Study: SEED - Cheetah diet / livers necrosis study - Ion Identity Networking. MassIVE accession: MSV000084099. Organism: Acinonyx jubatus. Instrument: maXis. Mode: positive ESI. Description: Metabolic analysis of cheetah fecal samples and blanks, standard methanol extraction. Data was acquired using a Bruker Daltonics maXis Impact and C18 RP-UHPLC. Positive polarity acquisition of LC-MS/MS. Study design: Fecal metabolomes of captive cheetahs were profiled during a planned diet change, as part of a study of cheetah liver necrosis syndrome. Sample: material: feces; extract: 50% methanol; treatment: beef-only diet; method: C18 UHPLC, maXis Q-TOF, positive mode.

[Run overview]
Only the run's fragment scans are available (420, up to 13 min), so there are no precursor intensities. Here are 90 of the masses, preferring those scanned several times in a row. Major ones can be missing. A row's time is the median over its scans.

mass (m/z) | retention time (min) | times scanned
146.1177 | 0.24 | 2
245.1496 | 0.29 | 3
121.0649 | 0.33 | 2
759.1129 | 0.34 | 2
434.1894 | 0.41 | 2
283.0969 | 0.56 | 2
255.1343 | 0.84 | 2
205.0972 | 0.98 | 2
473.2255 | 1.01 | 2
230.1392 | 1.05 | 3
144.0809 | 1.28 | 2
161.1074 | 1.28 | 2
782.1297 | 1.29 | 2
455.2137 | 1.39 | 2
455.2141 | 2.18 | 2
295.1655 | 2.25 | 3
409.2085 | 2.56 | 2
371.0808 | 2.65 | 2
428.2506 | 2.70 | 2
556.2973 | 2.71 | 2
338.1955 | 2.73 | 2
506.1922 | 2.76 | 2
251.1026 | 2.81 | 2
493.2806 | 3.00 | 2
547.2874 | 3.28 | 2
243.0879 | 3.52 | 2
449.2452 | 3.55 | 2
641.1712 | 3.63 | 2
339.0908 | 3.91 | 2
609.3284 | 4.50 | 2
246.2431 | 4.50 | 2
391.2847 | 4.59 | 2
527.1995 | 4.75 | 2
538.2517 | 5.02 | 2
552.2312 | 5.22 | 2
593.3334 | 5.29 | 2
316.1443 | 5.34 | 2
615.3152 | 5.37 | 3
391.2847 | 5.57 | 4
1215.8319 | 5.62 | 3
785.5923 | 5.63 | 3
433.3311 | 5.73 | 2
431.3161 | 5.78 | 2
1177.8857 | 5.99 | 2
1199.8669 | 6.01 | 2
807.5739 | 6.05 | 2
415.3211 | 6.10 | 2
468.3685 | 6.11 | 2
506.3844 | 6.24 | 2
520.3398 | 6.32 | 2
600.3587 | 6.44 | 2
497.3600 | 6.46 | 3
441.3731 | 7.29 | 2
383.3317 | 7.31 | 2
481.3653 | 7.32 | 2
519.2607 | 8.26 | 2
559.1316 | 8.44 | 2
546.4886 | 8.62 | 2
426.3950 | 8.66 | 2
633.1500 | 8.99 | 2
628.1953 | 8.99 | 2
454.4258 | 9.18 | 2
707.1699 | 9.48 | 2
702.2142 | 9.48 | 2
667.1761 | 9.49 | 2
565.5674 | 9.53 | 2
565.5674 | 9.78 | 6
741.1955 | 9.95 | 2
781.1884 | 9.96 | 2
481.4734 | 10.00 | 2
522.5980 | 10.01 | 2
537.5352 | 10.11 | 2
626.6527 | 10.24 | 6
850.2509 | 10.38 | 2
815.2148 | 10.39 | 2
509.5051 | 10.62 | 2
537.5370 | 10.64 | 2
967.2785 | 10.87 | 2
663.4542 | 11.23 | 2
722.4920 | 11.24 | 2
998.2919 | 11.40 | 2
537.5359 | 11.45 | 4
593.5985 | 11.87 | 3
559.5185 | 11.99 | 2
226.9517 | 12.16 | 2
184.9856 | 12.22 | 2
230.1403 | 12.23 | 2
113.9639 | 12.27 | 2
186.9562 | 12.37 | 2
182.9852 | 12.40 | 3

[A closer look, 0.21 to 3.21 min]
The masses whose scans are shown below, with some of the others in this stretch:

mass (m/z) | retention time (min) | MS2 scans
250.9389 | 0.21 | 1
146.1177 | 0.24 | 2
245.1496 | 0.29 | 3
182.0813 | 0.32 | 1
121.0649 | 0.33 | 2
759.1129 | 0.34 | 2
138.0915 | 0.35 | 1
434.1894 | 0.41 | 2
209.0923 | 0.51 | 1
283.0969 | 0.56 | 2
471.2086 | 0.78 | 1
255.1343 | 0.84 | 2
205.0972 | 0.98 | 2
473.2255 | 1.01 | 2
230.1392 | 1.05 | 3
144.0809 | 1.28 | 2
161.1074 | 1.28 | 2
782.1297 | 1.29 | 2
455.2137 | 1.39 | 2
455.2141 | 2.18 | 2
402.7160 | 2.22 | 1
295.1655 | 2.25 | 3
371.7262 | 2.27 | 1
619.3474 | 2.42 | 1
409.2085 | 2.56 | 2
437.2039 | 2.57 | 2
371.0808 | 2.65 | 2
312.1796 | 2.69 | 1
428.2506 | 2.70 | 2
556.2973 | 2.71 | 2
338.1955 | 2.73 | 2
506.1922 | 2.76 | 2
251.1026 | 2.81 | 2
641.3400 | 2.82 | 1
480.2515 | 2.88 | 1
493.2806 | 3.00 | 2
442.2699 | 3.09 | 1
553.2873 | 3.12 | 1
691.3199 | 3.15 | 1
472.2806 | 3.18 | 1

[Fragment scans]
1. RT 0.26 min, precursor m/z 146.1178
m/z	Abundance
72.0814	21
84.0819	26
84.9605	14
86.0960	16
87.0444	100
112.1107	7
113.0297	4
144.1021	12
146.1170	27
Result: The ion is C7H16NO2+. A better scan would help confirm this. Estimated probability 0.98.
Annotated peaks:
146.1170: C7H16NO2+ (precursor)
87.0444: C4H7O2+ loss of C3H9N
86.0960: C5H12N+ loss of C2H4O2
84.0819: C5H10N+ loss of C2H6O2
72.0814: C4H10N+ loss of C3H6O2

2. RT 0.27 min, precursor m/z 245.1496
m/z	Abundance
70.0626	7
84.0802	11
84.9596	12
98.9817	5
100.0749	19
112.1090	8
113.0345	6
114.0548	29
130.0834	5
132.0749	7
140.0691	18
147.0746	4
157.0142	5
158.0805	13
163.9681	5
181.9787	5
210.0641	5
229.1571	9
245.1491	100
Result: The ion is C11H21N2O4+. A better scan would help confirm this.

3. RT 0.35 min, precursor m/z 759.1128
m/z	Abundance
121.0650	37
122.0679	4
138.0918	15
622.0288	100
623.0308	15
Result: Low-mass fragments fit 138.0918 C8H12NO+, 121.0650 C8H9O+. No confident formula. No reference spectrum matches.

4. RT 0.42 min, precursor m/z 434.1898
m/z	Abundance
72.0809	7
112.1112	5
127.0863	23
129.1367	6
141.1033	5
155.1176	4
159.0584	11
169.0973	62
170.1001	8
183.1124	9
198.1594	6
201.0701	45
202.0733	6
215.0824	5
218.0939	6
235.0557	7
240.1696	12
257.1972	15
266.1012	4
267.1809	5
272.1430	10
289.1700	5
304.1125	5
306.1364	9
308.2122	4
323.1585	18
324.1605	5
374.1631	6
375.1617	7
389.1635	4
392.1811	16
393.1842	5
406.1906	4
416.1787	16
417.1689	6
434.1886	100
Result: Likely formula C17H31N5O4S2 ([M+H]+, ion C17H32N5O4S2+). Estimated probability 0.84. Class: Carboxylic acids and derivatives.
Annotated peaks:
434.1886: C17H32N5O4S2+ (precursor)
416.1787: C17H30N5O3S2+ loss of H2O
304.1125: C15H18N3O2S+
289.1700: C12H25N4O2S+
272.1430: C12H22N3O2S+
267.1809: C13H23N4O2+
257.1972: C12H25N4O2+
215.0824: C12H11N2O2+
198.1594: C10H20N3O+
183.1124: C9H15N2O2+
169.0973: C8H13N2O2+
159.0584: C6H11N2OS+
155.1176: C8H15N2O+
141.1033: C7H13N2O+
127.0863: C6H11N2O+
112.1112: C7H14N+
72.0809: C4H10N+

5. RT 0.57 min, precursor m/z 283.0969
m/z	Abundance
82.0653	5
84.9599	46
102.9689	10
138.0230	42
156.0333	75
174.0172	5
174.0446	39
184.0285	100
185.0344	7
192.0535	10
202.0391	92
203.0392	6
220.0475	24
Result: Likely calcium adduct ion: CaC11H19N2O4+. Estimated probability 0.78.

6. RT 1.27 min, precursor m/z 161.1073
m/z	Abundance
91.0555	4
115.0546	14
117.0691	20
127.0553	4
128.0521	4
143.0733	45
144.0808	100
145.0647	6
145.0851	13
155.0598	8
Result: Likely Tryptamine, NCCc1c[nH]c2ccccc12 (C10H12N2, [M+H]+). Estimated probability 0.83.
Ranked candidates for C10H12N2 [M+H]+:
Tryptamine, NCCc1c[nH]c2ccccc12, p=0.83
none of these, p=0.17
Annotated peaks:
144.0808: C10H10N+ loss of NH3
143.0733: C10H9N+•
117.0691: C9H9+ loss of CH4N2
115.0546: C9H7+ loss of CH6N2

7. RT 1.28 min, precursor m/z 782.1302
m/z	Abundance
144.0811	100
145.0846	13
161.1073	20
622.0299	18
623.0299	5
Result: Low-mass fragments fit 161.1073 C10H13N2+, 144.0811 C10H10N+. No confident formula. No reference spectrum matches.

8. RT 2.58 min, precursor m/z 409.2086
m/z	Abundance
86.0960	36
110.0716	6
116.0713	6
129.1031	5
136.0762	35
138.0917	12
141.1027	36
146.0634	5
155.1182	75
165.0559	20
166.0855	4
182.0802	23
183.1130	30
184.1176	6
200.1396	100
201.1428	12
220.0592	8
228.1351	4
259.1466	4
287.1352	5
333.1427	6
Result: Tentatively Asn-Leu-Tyr, CC(C)CC(NC(=O)C(N)CC(N)=O)C(=O)NC(Cc1ccc(O)cc1)C(=O)O or a related isomer (C19H28N4O6, [M+H]+). Estimated probability 0.52. Class: Polypeptides.
Ranked candidates for C19H28N4O6 [M+H]+:
Asn-Leu-Tyr, CC(C)CC(NC(=O)C(N)CC(N)=O)C(=O)NC(Cc1ccc(O)cc1)C(=O)O, p=0.42
Asn-Ile-Tyr, CCC(C)C(NC(=O)C(N)CC(N)=O)C(=O)NC(Cc1ccc(O)cc1)C(=O)O, p=0.10
none of these, p=0.48
Annotated peaks:
287.1352: C11H19N4O5+
228.1351: C10H18N3O3+
200.1396: C9H18N3O2+
183.1130: C9H15N2O2+
182.0802: C7H10N4O2+•
155.1182: C8H15N2O+
141.1027: C7H13N2O+
138.0917: C8H12NO+
136.0762: C8H10NO+
129.1031: C6H13N2O+
116.0713: C5H10NO2+
110.0716: C5H8N3+
86.0960: C5H12N+

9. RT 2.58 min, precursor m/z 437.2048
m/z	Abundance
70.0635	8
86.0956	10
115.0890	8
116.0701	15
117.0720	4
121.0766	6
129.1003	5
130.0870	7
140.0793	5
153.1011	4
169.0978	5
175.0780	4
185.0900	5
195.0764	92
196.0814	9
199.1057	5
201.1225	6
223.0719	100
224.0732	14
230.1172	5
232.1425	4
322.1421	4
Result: Ion formula probably C20H29N4O7+. Estimated probability 0.58.
Annotated peaks:
230.1172: C14H16NO2+
223.0719: C10H11N2O4+
195.0764: C9H11N2O3+
169.0978: C8H13N2O2+
130.0870: C6H12NO2+
121.0766: C7H9N2+
116.0701: C5H10NO2+
86.0956: C5H12N+

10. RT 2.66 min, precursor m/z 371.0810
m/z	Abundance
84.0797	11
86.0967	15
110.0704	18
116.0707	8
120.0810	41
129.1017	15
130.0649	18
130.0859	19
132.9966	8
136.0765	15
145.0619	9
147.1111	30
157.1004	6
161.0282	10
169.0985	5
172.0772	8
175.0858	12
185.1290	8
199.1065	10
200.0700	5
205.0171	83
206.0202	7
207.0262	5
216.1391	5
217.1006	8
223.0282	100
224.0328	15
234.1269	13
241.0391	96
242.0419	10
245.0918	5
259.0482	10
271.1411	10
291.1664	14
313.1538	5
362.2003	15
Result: Likely metal adduct ion. A better scan would help confirm this. Estimated probability 0.77.

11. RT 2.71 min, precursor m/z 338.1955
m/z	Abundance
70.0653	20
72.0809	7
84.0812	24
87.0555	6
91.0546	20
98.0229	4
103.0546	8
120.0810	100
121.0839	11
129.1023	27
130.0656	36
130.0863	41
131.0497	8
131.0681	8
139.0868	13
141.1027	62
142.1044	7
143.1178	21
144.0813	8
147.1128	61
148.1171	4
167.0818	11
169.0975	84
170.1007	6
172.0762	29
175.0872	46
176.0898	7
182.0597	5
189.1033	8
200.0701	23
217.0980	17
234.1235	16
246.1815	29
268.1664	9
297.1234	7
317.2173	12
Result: Low-mass fragments fit 147.1128 C6H15N2O2+, 144.0813 C10H10N+, 143.1178 C7H15N2O+, 141.1027 C7H13N2O+, 139.0868 C7H11N2O+, 130.0863 C6H12NO2+, 130.0656 C9H8N+, 129.1023 C6H13N2O+, 120.0810 C8H10N+, 103.0546 C8H7+, 91.0546 C7H7+, 87.0555 C3H7N2O+, 84.0812 C5H10N+, 72.0809 C4H10N+, 70.0653 C4H8N+. Commonly read as 130.0656 (indole methylene), 120.0810 (phenylalanine immonium), 91.0546 (benzyl or tropylium), though other structures fit. No confident formula. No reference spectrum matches.

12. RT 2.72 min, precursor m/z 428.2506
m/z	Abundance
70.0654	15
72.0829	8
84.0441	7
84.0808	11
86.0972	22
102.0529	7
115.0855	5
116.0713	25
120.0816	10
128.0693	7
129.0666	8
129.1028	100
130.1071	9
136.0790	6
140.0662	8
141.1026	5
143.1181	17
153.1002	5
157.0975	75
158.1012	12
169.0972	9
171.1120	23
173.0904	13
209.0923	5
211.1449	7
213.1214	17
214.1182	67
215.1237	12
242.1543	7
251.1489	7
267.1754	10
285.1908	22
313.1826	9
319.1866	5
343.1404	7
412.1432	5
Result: Tentatively CC(C)C(NC(=O)CN)C(=O)NCC(=O)NC(C(=O)N1CCCC1C(=O)O)C(C)C or a related isomer (C19H33N5O6, [M+H]+). Estimated probability 0.57. Class: Polypeptides.
Annotated peaks:
319.1866: C14H27N2O6+
251.1489: C11H23O6+
242.1543: C16H20NO+
214.1182: C9H16N3O3+
213.1214: C8H15N5O2+•
211.1449: C11H19N2O2+
209.0923: C10H13N2O3+
169.0972: C8H13N2O2+
157.0975: C7H13N2O2+
143.1181: C7H15N2O+
141.1026: C7H13N2O+
129.1028: C6H13N2O+
129.0666: C5H9N2O2+
120.0816: C8H10N+
116.0713: C5H10NO2+
86.0972: C5H12N+
84.0808: C5H10N+
84.0441: C4H6NO+
70.0654: C4H8N+

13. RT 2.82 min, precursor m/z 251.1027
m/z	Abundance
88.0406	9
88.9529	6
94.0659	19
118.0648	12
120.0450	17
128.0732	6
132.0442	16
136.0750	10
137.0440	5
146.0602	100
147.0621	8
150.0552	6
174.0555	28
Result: Likely 2-acetamido-4-(2-aminophenyl)-4-oxobutanoic acid, CC(=O)NC(CC(=O)c1ccccc1N)C(=O)O (C12H14N2O4, [M+H]+). Estimated probability 0.84. Class: Organooxygen compounds.
Ranked candidates for C12H14N2O4 [M+H]+:
2-acetamido-4-(2-aminophenyl)-4-oxobutanoic acid, CC(=O)NC(CC(=O)c1ccccc1N)C(=O)O, p=0.84
none of these, p=0.16
Annotated peaks:
174.0555: C10H8NO2+ loss of C2H7NO2
150.0552: C8H8NO2+
146.0602: C9H8NO+
136.0750: C8H10NO+ from *CC(=O)c1ccccc1N
132.0442: C8H6NO+
120.0450: C7H6NO+ from *C(=O)c1ccccc1N
118.0648: C8H8N+
94.0659: C6H8N+ from *c1ccccc1N

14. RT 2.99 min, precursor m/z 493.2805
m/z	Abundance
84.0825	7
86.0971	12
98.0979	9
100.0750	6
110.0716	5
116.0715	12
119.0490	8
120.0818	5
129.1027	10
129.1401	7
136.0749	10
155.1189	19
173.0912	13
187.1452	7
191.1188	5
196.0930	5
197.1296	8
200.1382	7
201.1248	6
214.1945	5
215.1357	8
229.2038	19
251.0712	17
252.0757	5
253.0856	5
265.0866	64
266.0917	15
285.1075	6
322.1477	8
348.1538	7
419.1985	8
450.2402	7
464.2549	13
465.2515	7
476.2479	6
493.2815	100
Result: Likely formula C28H36N4O4 ([M+H]+, ion C28H37N4O4+). A better scan would help confirm this. Estimated probability 0.87.
Ranked candidates for C28H36N4O4 [M+H]+:
O=C1C2c3cc(ccc3OC2c2ccc(O)cc2)C2CC(O)=NCCCN1CCCCNCCCN2, p=0.22
O=C1CC2NCCCNCCCCN(CCCN1)C(=O)C=Cc1ccc(O)c(c1)Oc1ccc2cc1, p=0.12
O=C1CC2NCCCNCCCCN(CCCN1)C(=O)C1c3c(cccc32)OC1c1ccc(O)cc1, p=0.12
none of these, p=0.54
Annotated peaks:
493.2815: C28H37N4O4+ (precursor)
465.2515: C26H33N4O4+ loss of C2H4
464.2549: C27H34N3O4+ loss of CH3N
450.2402: C26H32N3O4+ loss of C2H5N
419.1985: C25H27N2O4+ loss of C3H10N2
265.0866: C17H13O3+
253.0856: C16H13O3+
251.0712: C16H11O3+
197.1296: C10H17N2O2+
191.1188: C11H15N2O+
187.1452: C9H19N2O2+
155.1189: C8H15N2O+
129.1027: C6H13N2O+
120.0818: C8H10N+
119.0490: C8H7O+
116.0715: C5H10NO2+
110.0716: C5H8N3+
100.0750: C5H10NO+
86.0971: C5H12N+

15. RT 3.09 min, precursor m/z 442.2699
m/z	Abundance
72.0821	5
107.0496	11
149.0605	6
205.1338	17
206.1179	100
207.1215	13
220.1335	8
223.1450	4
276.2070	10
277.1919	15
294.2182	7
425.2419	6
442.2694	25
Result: Likely formula C25H35N3O4 ([M+H]+, ion C25H36N3O4+). Estimated probability 0.87.
Ranked candidates for C25H35N3O4 [M+H]+:
NCCCCN(CCCNC(=O)CCc1ccc(O)cc1)C(=O)CCc1ccc(O)cc1 (in silico), p=0.11
O=C(CCc1ccc(O)cc1)NCCCCNCCCNC(=O)CCc1ccc(O)cc1 (in silico), p=0.05
none of these, p=0.84
Annotated peaks:
442.2694: C25H36N3O4+ (precursor)
294.2182: C16H28N3O2+
277.1919: C16H25N2O2+
276.2070: C16H26N3O+
223.1450: C12H19N2O2+
220.1335: C13H18NO2+
206.1179: C12H16NO2+
205.1338: C12H17N2O+
149.0605: C9H9O2+
107.0496: C7H7O+

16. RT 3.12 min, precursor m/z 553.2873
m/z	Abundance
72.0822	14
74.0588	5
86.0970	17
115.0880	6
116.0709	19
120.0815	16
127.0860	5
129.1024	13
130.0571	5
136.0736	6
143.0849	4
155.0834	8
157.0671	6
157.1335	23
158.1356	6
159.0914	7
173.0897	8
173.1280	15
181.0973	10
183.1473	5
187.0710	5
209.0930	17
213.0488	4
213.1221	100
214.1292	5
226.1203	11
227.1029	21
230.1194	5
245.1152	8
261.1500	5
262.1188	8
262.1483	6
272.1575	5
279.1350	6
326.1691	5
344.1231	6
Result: Low-mass fragments fit 159.0914 C10H11N2+, 157.1335 C8H17N2O+, 129.1024 C6H13N2O+, 120.0815 C8H10N+, 116.0709 C5H10NO2+, 86.0970 C5H12N+. Commonly read as 120.0815 (phenylalanine immonium), 86.0970 (leucine or isoleucine immonium), though other structures fit. No confident formula. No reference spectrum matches.

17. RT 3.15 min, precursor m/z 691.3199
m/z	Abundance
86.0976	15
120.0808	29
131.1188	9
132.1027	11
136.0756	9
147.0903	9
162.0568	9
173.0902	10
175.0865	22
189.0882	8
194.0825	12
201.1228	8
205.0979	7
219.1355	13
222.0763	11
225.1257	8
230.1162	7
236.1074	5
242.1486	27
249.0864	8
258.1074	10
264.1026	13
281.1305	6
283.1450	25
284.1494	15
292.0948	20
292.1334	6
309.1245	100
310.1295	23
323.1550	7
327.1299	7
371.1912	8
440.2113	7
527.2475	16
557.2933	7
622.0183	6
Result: Ion formula probably C33H47N4O12+. A better scan would help confirm this. Estimated probability 0.69.
Annotated peaks:
371.1912: C15H31O10+
323.1550: C23H19N2+
309.1245: C18H17N2O3+
292.1334: C19H18NO2+
284.1494: C14H22NO5+
283.1450: C17H19N2O2+
264.1026: C17H14NO2+
249.0864: C12H13N2O4+
236.1074: C16H14NO+
222.0763: C11H12NO4+
205.0979: C11H13N2O2+
201.1228: C9H17N2O3+
189.0882: C7H13N2O4+
175.0865: C10H11N2O+
136.0756: C8H10NO+
132.1027: C6H14NO2+
131.1188: C6H15N2O+
120.0808: C8H10N+

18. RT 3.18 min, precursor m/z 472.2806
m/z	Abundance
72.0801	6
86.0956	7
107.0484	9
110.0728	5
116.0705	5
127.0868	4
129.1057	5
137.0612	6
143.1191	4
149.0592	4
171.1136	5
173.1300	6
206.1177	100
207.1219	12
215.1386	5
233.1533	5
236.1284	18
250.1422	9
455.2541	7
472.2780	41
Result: Likely formula C26H37N3O5 ([M+H]+, ion C26H38N3O5+). Estimated probability 0.84. Class: Phenols.
Ranked candidates for C26H37N3O5 [M+H]+:
COc1cc(CCC(=O)NCCCCNCCCNC(=O)CCc2ccc(O)cc2)ccc1O (in silico), p=0.17
COc1cc(CCC(=O)NCCCCNCCCNC(=O)CCc2cccc(O)c2)ccc1O (in silico), p=0.03
none of these, p=0.80
Annotated peaks:
472.2780: C26H38N3O5+ (precursor)
455.2541: C26H35N2O5+ loss of NH3
236.1284: C13H18NO3+
233.1533: C15H21O2+
215.1386: C10H19N2O3+
206.1177: C12H16NO2+
171.1136: C8H15N2O2+
149.0592: C9H9O2+
127.0868: C6H11N2O+
116.0705: C5H10NO2+
107.0484: C7H7O+
86.0956: C5H12N+
72.0801: C4H10N+

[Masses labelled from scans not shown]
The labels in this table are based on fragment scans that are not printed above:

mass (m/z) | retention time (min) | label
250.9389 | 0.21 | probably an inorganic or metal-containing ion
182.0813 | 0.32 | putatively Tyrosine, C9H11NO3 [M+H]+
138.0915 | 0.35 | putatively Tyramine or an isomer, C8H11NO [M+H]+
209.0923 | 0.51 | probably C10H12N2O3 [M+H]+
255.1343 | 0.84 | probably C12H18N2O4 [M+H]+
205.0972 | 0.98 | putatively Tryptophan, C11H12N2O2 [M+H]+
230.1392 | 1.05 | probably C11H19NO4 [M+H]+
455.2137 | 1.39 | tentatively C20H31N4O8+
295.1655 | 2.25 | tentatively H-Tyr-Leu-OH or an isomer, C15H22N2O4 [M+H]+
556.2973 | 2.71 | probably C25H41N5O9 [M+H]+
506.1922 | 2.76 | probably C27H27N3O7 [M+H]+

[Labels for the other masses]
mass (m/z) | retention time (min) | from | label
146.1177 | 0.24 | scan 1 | probably C7H16NO2+
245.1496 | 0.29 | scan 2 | probably C11H21N2O4+
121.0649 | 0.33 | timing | probably [M+H-NH3]+ of the molecule that gives 138.0915 (putatively Tyramine or an isomer)
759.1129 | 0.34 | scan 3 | unknown
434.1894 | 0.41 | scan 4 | probably C17H31N5O4S2 [M+H]+
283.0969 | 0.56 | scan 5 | probably a calcium adduct ion
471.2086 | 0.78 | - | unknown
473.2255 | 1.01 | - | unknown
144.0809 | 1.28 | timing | probably [M+H-NH3]+ of the molecule that gives 161.1074 (likely Tryptamine)
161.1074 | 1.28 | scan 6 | likely Tryptamine, C10H12N2 [M+H]+
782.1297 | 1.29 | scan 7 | unknown
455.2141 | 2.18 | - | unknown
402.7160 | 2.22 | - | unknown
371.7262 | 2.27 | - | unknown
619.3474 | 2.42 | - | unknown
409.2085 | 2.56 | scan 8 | tentatively Asn-Leu-Tyr or an isomer, C19H28N4O6 [M+H]+
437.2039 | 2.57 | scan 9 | tentatively C20H29N4O7+
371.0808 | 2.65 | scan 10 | probably a metal adduct ion
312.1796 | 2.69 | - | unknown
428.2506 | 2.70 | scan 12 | tentatively CC(C)C(NC(=O)CN)C(=O)NCC(=O)NC(C(=O)N1CCCC1C(=O)O)C(C)C or an isomer, C19H33N5O6 [M+H]+
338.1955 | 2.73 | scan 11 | unknown
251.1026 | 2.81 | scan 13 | likely 2-acetamido-4-(2-aminophenyl)-4-oxobutanoic acid, C12H14N2O4 [M+H]+
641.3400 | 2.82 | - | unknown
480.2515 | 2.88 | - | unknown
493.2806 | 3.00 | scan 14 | probably C28H36N4O4 [M+H]+
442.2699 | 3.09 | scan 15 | probably C25H35N3O4 [M+H]+
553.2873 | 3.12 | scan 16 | unknown
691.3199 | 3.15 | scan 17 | tentatively C33H47N4O12+
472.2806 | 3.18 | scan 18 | probably C26H37N3O5 [M+H]+

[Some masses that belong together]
- At 0.35 min, 2 masses probably come from one molecule, putatively Tyramine or an isomer (C8H11NO): 138.0915 [M+H]+ and 121.0649 [M+H-NH3]+.
- At 1.28 min, 2 masses probably come from one molecule, likely Tryptamine (C10H12N2): 161.1074 [M+H]+ and 144.0809 [M+H-NH3]+.